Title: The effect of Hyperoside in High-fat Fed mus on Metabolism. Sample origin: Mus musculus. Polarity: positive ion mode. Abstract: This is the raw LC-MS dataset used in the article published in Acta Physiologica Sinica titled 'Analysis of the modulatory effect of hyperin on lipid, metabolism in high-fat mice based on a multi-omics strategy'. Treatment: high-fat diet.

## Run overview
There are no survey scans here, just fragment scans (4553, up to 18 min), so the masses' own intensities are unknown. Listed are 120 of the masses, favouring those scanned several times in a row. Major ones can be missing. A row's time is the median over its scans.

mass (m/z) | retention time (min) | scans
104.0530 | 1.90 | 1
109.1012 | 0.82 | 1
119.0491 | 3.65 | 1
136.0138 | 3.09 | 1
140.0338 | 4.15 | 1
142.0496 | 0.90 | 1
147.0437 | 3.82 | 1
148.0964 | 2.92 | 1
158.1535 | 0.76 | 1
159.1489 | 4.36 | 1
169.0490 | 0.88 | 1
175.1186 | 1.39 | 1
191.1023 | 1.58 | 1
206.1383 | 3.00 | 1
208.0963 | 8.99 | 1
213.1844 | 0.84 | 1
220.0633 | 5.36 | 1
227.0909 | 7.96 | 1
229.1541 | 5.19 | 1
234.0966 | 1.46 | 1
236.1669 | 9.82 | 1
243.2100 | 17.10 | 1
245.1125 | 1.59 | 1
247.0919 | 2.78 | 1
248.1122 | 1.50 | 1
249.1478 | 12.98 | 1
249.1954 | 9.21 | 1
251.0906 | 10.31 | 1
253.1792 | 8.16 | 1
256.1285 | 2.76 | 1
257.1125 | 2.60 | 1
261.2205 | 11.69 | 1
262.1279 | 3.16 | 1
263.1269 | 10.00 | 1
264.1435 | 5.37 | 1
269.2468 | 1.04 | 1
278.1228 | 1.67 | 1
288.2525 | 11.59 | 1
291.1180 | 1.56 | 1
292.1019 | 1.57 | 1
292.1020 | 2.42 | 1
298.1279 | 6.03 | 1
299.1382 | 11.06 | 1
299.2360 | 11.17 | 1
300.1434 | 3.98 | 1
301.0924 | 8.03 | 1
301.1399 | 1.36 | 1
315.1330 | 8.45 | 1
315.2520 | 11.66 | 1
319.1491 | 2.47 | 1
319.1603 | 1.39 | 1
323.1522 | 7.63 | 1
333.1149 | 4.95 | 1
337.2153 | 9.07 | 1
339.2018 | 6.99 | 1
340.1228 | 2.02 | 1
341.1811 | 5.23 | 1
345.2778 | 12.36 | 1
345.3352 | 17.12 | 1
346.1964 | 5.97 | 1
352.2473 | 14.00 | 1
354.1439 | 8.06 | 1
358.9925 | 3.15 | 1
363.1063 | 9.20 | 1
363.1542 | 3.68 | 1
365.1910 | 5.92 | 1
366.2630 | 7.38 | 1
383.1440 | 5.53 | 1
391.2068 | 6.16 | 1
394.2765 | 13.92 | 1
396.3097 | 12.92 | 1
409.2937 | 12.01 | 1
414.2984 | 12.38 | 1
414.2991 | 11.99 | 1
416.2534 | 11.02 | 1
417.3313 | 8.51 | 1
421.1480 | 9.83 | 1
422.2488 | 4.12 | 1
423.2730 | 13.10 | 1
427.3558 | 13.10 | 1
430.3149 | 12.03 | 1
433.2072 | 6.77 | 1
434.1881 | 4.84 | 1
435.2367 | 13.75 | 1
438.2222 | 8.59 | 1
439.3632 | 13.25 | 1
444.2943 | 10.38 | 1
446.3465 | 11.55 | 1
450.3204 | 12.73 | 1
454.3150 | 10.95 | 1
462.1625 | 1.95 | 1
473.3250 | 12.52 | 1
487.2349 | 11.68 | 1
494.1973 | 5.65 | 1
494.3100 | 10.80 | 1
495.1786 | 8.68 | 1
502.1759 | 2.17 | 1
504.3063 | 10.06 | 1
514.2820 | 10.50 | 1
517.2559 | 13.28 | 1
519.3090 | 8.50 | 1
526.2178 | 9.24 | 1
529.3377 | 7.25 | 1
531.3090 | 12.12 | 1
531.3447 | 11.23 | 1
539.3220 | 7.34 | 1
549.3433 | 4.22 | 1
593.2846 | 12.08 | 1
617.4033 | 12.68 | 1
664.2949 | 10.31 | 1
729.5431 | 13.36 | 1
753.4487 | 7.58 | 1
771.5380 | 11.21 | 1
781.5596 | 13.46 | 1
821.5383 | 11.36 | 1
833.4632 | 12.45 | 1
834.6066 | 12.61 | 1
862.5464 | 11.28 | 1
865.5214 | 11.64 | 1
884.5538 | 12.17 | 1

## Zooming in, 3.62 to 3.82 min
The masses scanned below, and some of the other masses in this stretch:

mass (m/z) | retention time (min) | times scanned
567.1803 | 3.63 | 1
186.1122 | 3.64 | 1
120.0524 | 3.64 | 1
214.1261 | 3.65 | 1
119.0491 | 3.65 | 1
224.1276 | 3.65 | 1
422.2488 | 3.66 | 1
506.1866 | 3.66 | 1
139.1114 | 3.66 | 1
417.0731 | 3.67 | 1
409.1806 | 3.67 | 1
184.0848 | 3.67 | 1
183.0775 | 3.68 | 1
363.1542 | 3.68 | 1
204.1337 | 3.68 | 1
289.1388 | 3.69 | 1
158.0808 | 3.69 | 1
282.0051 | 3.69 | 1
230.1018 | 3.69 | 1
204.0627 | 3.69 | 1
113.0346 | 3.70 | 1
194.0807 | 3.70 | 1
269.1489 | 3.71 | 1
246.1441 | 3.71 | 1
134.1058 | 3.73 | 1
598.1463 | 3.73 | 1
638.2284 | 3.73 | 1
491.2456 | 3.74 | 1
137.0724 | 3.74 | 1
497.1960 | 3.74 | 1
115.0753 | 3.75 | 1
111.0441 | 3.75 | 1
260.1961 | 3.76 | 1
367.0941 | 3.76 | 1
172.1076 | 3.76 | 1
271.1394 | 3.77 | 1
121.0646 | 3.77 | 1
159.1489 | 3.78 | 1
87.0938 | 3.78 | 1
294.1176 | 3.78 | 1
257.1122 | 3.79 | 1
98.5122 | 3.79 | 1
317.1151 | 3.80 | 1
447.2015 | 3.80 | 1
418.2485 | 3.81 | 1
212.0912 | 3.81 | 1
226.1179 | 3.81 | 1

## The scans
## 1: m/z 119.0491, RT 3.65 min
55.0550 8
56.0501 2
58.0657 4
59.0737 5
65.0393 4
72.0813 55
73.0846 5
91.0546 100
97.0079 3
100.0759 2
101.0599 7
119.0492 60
Precursor loses CO to 91.0546. Assigned product ions: 91.0546 C7H7+, 65.0393 C5H5+. Ion formula probably C8H7O+.

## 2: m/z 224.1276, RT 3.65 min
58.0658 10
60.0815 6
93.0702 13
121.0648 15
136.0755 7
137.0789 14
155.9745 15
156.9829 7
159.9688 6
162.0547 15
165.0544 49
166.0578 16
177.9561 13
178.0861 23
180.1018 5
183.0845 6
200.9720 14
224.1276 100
Precursor loses C2H6O to 178.0861, C3H9N to 165.0544. Assigned ions: 178.0861 C10H12NO2+, 165.0544 C9H9O3+, 162.0547 C9H8NO2+, 121.0648 C8H9O+, 93.0702 C7H9+, 58.0658 C3H8N+. Ion formula probably C12H18NO3+.

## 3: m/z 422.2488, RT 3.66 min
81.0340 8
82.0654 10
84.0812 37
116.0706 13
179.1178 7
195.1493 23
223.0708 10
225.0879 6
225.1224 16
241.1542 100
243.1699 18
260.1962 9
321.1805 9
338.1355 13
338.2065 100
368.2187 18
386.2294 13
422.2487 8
Peaks explained: 368.2187 C18H30N3O5+, 338.2065 C17H28N3O4+, 243.1699 C12H23N2O3+, 241.1542 C12H21N2O3+, 195.1493 C11H19N2O+, 84.0812 C5H10N+. Likely formula C18H35N3O8 ([M+H]+, ion C18H36N3O8+). Likely class: Carboxylic acids and derivatives.

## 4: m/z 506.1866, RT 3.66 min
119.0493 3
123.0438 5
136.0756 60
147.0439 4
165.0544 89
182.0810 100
Assigned product ions: 182.0810 C9H12NO3+, 165.0544 C9H9O3+, 147.0439 C9H7O2+, 136.0756 C8H10NO+, 123.0438 C7H7O2+. The ion is C21H32NO13+. Likely class: Carboxylic acids and derivatives.

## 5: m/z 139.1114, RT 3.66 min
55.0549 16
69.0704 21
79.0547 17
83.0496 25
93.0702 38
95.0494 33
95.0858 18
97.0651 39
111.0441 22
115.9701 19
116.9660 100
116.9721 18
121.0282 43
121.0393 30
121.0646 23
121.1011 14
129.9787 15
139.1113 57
Precursor loses H2O to 121.1011, C3H6 to 97.0651, C2H6O to 93.0702, C4H8 to 83.0496. Assigned ions: 97.0651 C6H9O+, 93.0702 C7H9+. The ion is C9H15O+.

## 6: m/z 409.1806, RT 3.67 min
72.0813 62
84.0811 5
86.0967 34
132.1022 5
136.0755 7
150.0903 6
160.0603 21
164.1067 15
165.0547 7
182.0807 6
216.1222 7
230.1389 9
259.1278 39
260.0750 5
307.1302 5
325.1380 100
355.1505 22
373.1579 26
Precursor loses 3 H2O to 355.1505. Assigned product ions: 355.1505 C16H23N2O7+, 259.1278 C11H19N2O5+, 86.0967 C5H12N+, 72.0813 C4H10N+. Ion formula probably C16H29N2O10+.
Ranked candidates for C16H28N2O10 [M+H]+: N-(1-deoxyfructos-1-yl)-isoleucyl-aspartate, CCC(C)C(NCC1(O)OCC(O)C(O)C1O)C(=O)NC(CC(=O)O)C(=O)O, p=0.32; N-(1-deoxyfructos-1-yl)-valyl-glutamate, CC(C)C(NCC1(O)OCC(O)C(O)C1O)C(=O)NC(CCC(=O)O)C(=O)O, p=0.10; not listed, p=0.58

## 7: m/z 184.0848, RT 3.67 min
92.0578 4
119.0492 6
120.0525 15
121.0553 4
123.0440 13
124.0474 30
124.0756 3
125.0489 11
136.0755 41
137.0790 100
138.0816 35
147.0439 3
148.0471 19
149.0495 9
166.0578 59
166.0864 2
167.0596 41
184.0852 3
Precursor loses NH3 to 167.0596. Fragments with one fitting formula: 136.0755 C8H10NO+, 123.0440 C7H7O2+. Often a marker: 136.0755 (tyrosine immonium); isomers are possible. Formula: undetermined. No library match.

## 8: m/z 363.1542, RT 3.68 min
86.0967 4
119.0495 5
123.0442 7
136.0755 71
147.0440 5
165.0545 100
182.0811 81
Fragments: 182.0811 C9H12NO3+, 165.0545 C9H9O3+. The ion is C18H23N2O6+. Likely class: Carboxylic acids and derivatives.

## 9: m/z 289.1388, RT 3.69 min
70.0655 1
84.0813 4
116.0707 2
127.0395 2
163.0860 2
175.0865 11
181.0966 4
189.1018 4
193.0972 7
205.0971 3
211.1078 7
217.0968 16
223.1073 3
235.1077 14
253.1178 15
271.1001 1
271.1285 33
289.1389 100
Fragments: 271.1285 C12H19N2O5+, 217.0968 C12H13N2O2+. Likely formula C12H20N2O6 ([M+H]+, ion C12H21N2O6+). Likely class: Diazines.
Ranked candidates for C12H20N2O6 [M+H]+: 4-[6-(2,3,4-trihydroxybutyl)pyrazin-2-yl]butane-1,2,3-triol, OCC(O)C(O)Cc1cncc(CC(O)C(O)CO)n1, p=0.09; 4-[5-(2,3,4-trihydroxybutyl)pyrazin-2-yl]butane-1,2,3-triol, OCC(O)C(O)Cc1cnc(CC(O)C(O)CO)cn1 (in silico), p=0.08; 1-[5-(3,4-dihydroxybutyl)pyrazin-2-yl]butane-1,2,3,4-tetrol, OCC(O)CCc1cnc(C(O)C(O)C(O)CO)cn1, p=0.04; not listed, p=0.79

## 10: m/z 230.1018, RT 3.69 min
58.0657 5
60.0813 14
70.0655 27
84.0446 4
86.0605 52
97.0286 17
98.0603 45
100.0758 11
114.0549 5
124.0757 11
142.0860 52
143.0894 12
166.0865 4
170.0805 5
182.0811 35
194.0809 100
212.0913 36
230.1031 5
Assigned ions: 194.0809 C10H12NO3+, 142.0860 C7H12NO2+, 86.0605 C4H8NO+. Ion formula probably C10H16NO5+.

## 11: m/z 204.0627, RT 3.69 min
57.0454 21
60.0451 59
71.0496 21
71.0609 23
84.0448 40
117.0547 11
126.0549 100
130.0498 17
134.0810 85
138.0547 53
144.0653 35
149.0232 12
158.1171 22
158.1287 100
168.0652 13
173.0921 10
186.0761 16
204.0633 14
The ion is C9H11NNaO3+. Likely class: Carboxylic acids and derivatives. Another ion of the same compound would help confirm this.

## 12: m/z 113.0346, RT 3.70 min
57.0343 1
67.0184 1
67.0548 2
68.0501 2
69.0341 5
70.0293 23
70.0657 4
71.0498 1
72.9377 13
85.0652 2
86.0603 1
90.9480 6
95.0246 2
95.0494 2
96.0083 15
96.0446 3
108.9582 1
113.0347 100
Peaks explained: 96.0083 C4H2NO2+, 95.0246 C4H3N2O+, 70.0293 C3H4NO+, 57.0343 C3H5O+. Likely formula C4H4N2O2 ([M+H]+, ion C4H5N2O2+).
Ranked candidates for C4H4N2O2 [M+H]+: Uracil, O=c1cc[nH]c(=O)[nH]1, p=0.42; not listed, p=0.58

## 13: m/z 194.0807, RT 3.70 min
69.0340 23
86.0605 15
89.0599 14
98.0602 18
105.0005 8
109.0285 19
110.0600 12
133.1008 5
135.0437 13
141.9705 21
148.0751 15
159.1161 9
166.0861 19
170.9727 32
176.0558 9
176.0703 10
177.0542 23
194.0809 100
Precursor loses NH3 to 177.0542, H2O to 176.0703, CO to 166.0861, CH2O2 to 148.0751. Assigned product ions: 177.0542 C10H9O3+, 109.0285 C6H5O2+, 69.0340 C4H5O+. Likely formula C10H11NO3 ([M+H]+, ion C10H12NO3+).

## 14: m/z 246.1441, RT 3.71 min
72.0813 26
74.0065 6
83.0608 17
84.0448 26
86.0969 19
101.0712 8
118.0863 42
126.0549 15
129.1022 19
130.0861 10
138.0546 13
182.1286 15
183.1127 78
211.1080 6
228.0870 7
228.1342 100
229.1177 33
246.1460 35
Peaks explained: 228.1342 C10H18N3O3+, 183.1127 C9H15N2O2+, 118.0863 C5H12NO2+. Likely formula C10H19N3O4 ([M+H]+, ion C10H20N3O4+). Likely class: Carboxylic acids and derivatives.
Ranked candidates for C10H19N3O4 [M+H]+: Glutaminyl-Valine, CC(C)C(NC(=O)C(N)CCC(N)=O)C(=O)O, p=0.45; not listed, p=0.55

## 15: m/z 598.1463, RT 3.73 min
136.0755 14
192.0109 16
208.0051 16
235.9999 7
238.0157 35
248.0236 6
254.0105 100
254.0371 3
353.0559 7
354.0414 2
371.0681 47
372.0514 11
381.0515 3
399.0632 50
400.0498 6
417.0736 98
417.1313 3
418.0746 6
Fragments with one fitting formula: 136.0755 C8H10NO+. Formula: undetermined. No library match.

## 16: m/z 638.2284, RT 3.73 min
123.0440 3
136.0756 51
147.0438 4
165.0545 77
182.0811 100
Ion formula probably C26H40NO17+. Likely class: Carboxylic acids and derivatives.

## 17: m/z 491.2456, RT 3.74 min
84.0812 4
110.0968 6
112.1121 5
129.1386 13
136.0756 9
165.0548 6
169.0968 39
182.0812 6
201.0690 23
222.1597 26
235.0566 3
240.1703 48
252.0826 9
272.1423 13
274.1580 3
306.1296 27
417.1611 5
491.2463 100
Fragments with one fitting formula: 169.0968 C8H13N2O2+, 136.0756 C8H10NO+, 129.1386 C7H17N2+, 112.1121 C7H14N+, 110.0968 C7H12N+. Often a marker: 136.0756 (tyrosine immonium); isomers are possible. Formula: undetermined. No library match.

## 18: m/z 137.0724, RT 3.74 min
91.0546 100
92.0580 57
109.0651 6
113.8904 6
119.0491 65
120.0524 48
Fragments with one fitting formula: 109.0651 C7H9O+, 91.0546 C7H7+. Often a marker: 91.0546 (benzyl or tropylium); isomers are possible. Formula: undetermined. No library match.

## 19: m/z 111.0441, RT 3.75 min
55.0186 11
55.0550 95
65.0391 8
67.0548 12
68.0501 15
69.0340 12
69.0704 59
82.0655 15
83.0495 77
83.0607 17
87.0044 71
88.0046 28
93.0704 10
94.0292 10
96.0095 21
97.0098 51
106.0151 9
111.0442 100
Precursor loses CO to 83.0495, C2H2O to 69.0340, CO2 to 67.0548. Fragments: 83.0495 C5H7O+, 69.0340 C4H5O+, 55.0550 C4H7+. Likely formula C6H6O2 ([M+H]+, ion C6H7O2+).

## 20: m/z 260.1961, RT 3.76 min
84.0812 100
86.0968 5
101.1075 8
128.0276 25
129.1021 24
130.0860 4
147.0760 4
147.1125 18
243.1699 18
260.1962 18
Fragments: 129.1021 C6H13N2O+, 84.0812 C5H10N+. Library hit: H-Lys-Leu-OH; C12H25N3O3; [M+H]+; CC(C)CC(NC(=O)C(N)CCCCN)C(=O)O. Alternative with the same formula: Lysyl-Isoleucine (CCC(C)C(NC(=O)C(N)CCCCN)C(=O)O). Class: Organic acids and derivatives > Carboxylic acids and derivatives.

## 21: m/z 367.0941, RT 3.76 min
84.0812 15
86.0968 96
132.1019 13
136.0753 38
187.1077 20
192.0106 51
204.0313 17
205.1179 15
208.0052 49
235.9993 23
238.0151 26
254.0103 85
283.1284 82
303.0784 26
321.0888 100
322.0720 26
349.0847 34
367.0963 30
Precursor loses H2O to 349.0847, CH2O2 to 321.0888, CH2O2 + H2O to 303.0784. Ion formula probably C16H19N2O6S+. This spectrum alone may not be enough to confirm it.

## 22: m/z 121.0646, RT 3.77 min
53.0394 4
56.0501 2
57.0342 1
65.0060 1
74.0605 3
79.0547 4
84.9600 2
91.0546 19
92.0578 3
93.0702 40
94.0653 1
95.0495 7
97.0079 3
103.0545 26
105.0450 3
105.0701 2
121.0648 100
Fragment formulas: 103.0545 C8H7+, 95.0495 C6H7O+, 93.0702 C7H9+, 91.0546 C7H7+, 79.0547 C6H7+, 53.0394 C4H5+. The ion is C8H9O+.

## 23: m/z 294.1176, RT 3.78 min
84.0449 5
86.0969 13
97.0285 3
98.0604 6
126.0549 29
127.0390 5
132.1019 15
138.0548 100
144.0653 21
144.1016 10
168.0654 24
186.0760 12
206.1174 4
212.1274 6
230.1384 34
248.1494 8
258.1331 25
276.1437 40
Assigned ions: 168.0654 C8H10NO3+, 144.0653 C6H10NO3+, 138.0548 C7H8NO2+, 132.1019 C6H14NO2+, 126.0549 C6H8NO2+, 86.0969 C5H12N+. Likely N-Acetylmuramic Acid, CC(=O)NC1C(O)OC(CO)C(O)C1OC(C)C(=O)O or a close isomer (C11H19NO8, [M+H]+). Likely class: Organooxygen compounds.
Ranked candidates for C11H19NO8 [M+H]+: N-Acetylmuramic Acid, CC(=O)NC1C(O)OC(CO)C(O)C1OC(C)C(=O)O, p=0.37; not listed, p=0.63

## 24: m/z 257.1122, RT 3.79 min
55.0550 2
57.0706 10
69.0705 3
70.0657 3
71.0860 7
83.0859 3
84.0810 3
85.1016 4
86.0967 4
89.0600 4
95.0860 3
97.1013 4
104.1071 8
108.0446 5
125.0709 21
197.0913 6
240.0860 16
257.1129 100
Precursor loses NH3 to 240.0860, C2H4O2 to 197.0913, C5H8O4 to 125.0709. Peaks explained: 240.0860 C11H14NO5+, 125.0709 C6H9N2O+, 104.1071 C5H14NO+, 57.0706 C4H9+. Ion formula probably C11H17N2O5+.
Ranked candidates for C11H16N2O5 [M+H]+: 1-(beta-Ribofuranosyl)-1,4-dihydronicotinamide, NC(=O)C1=CN(C2OC(CO)C(O)C2O)C=CC1, p=0.43; Cc1cn(C2OC(CO)C(O)C2O)c(=O)nc1C, p=0.05; NC(=O)C1=CN(C2OC(CO)C(O)C2O)CC=C1, p=0.04; not listed, p=0.48

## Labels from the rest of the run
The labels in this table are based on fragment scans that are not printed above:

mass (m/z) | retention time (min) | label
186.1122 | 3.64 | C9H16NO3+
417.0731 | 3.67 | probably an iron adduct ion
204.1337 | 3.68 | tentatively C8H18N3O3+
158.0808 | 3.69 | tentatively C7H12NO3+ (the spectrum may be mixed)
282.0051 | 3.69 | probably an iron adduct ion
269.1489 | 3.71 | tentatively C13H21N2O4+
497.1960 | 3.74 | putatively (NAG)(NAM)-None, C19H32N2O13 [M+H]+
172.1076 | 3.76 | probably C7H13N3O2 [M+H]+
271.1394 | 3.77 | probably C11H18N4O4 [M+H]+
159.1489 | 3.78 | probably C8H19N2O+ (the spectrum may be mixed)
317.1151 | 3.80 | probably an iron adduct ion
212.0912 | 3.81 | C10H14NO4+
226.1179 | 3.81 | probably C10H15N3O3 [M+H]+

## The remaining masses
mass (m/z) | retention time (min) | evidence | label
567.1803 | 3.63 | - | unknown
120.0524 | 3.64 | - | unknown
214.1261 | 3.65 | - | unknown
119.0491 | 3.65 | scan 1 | tentatively C8H7O+
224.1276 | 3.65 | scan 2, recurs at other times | tentatively C12H18NO3+ (perhaps background, or a peak's tail)
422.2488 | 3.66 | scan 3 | probably C18H35N3O8 [M+H]+
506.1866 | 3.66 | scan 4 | C21H32NO13+
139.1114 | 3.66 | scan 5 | probably C9H15O+
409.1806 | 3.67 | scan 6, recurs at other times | tentatively C16H29N2O10+ (perhaps background, or a peak's tail)
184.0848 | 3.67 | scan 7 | unknown
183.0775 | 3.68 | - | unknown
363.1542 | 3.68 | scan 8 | C18H23N2O6+
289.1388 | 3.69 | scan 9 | probably C12H20N2O6 [M+H]+
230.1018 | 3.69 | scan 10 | tentatively C10H16NO5+
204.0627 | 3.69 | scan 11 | probably C9H11NNaO3+
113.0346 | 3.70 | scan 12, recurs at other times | probably C4H4N2O2 [M+H]+ (perhaps background, or a peak's tail)
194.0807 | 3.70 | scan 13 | probably C10H11NO3 [M+H]+
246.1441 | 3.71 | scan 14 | probably C10H19N3O4 [M+H]+
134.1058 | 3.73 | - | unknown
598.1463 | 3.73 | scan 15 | unknown
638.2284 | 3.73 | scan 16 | tentatively C26H40NO17+
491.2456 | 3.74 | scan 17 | unknown
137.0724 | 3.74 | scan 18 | unknown
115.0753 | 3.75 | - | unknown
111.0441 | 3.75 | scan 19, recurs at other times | probably C6H6O2 [M+H]+ (perhaps background, or a peak's tail)
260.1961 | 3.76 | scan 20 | putatively H-Lys-Leu-OH or an isomer, C12H25N3O3 [M+H]+
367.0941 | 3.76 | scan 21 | tentatively C16H19N2O6S+
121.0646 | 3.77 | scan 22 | C8H9O+
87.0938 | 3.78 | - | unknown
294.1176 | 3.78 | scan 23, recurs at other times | likely N-Acetylmuramic Acid or an isomer, C11H19NO8 [M+H]+ (perhaps background, or a peak's tail)
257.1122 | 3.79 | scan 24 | tentatively C11H17N2O5+
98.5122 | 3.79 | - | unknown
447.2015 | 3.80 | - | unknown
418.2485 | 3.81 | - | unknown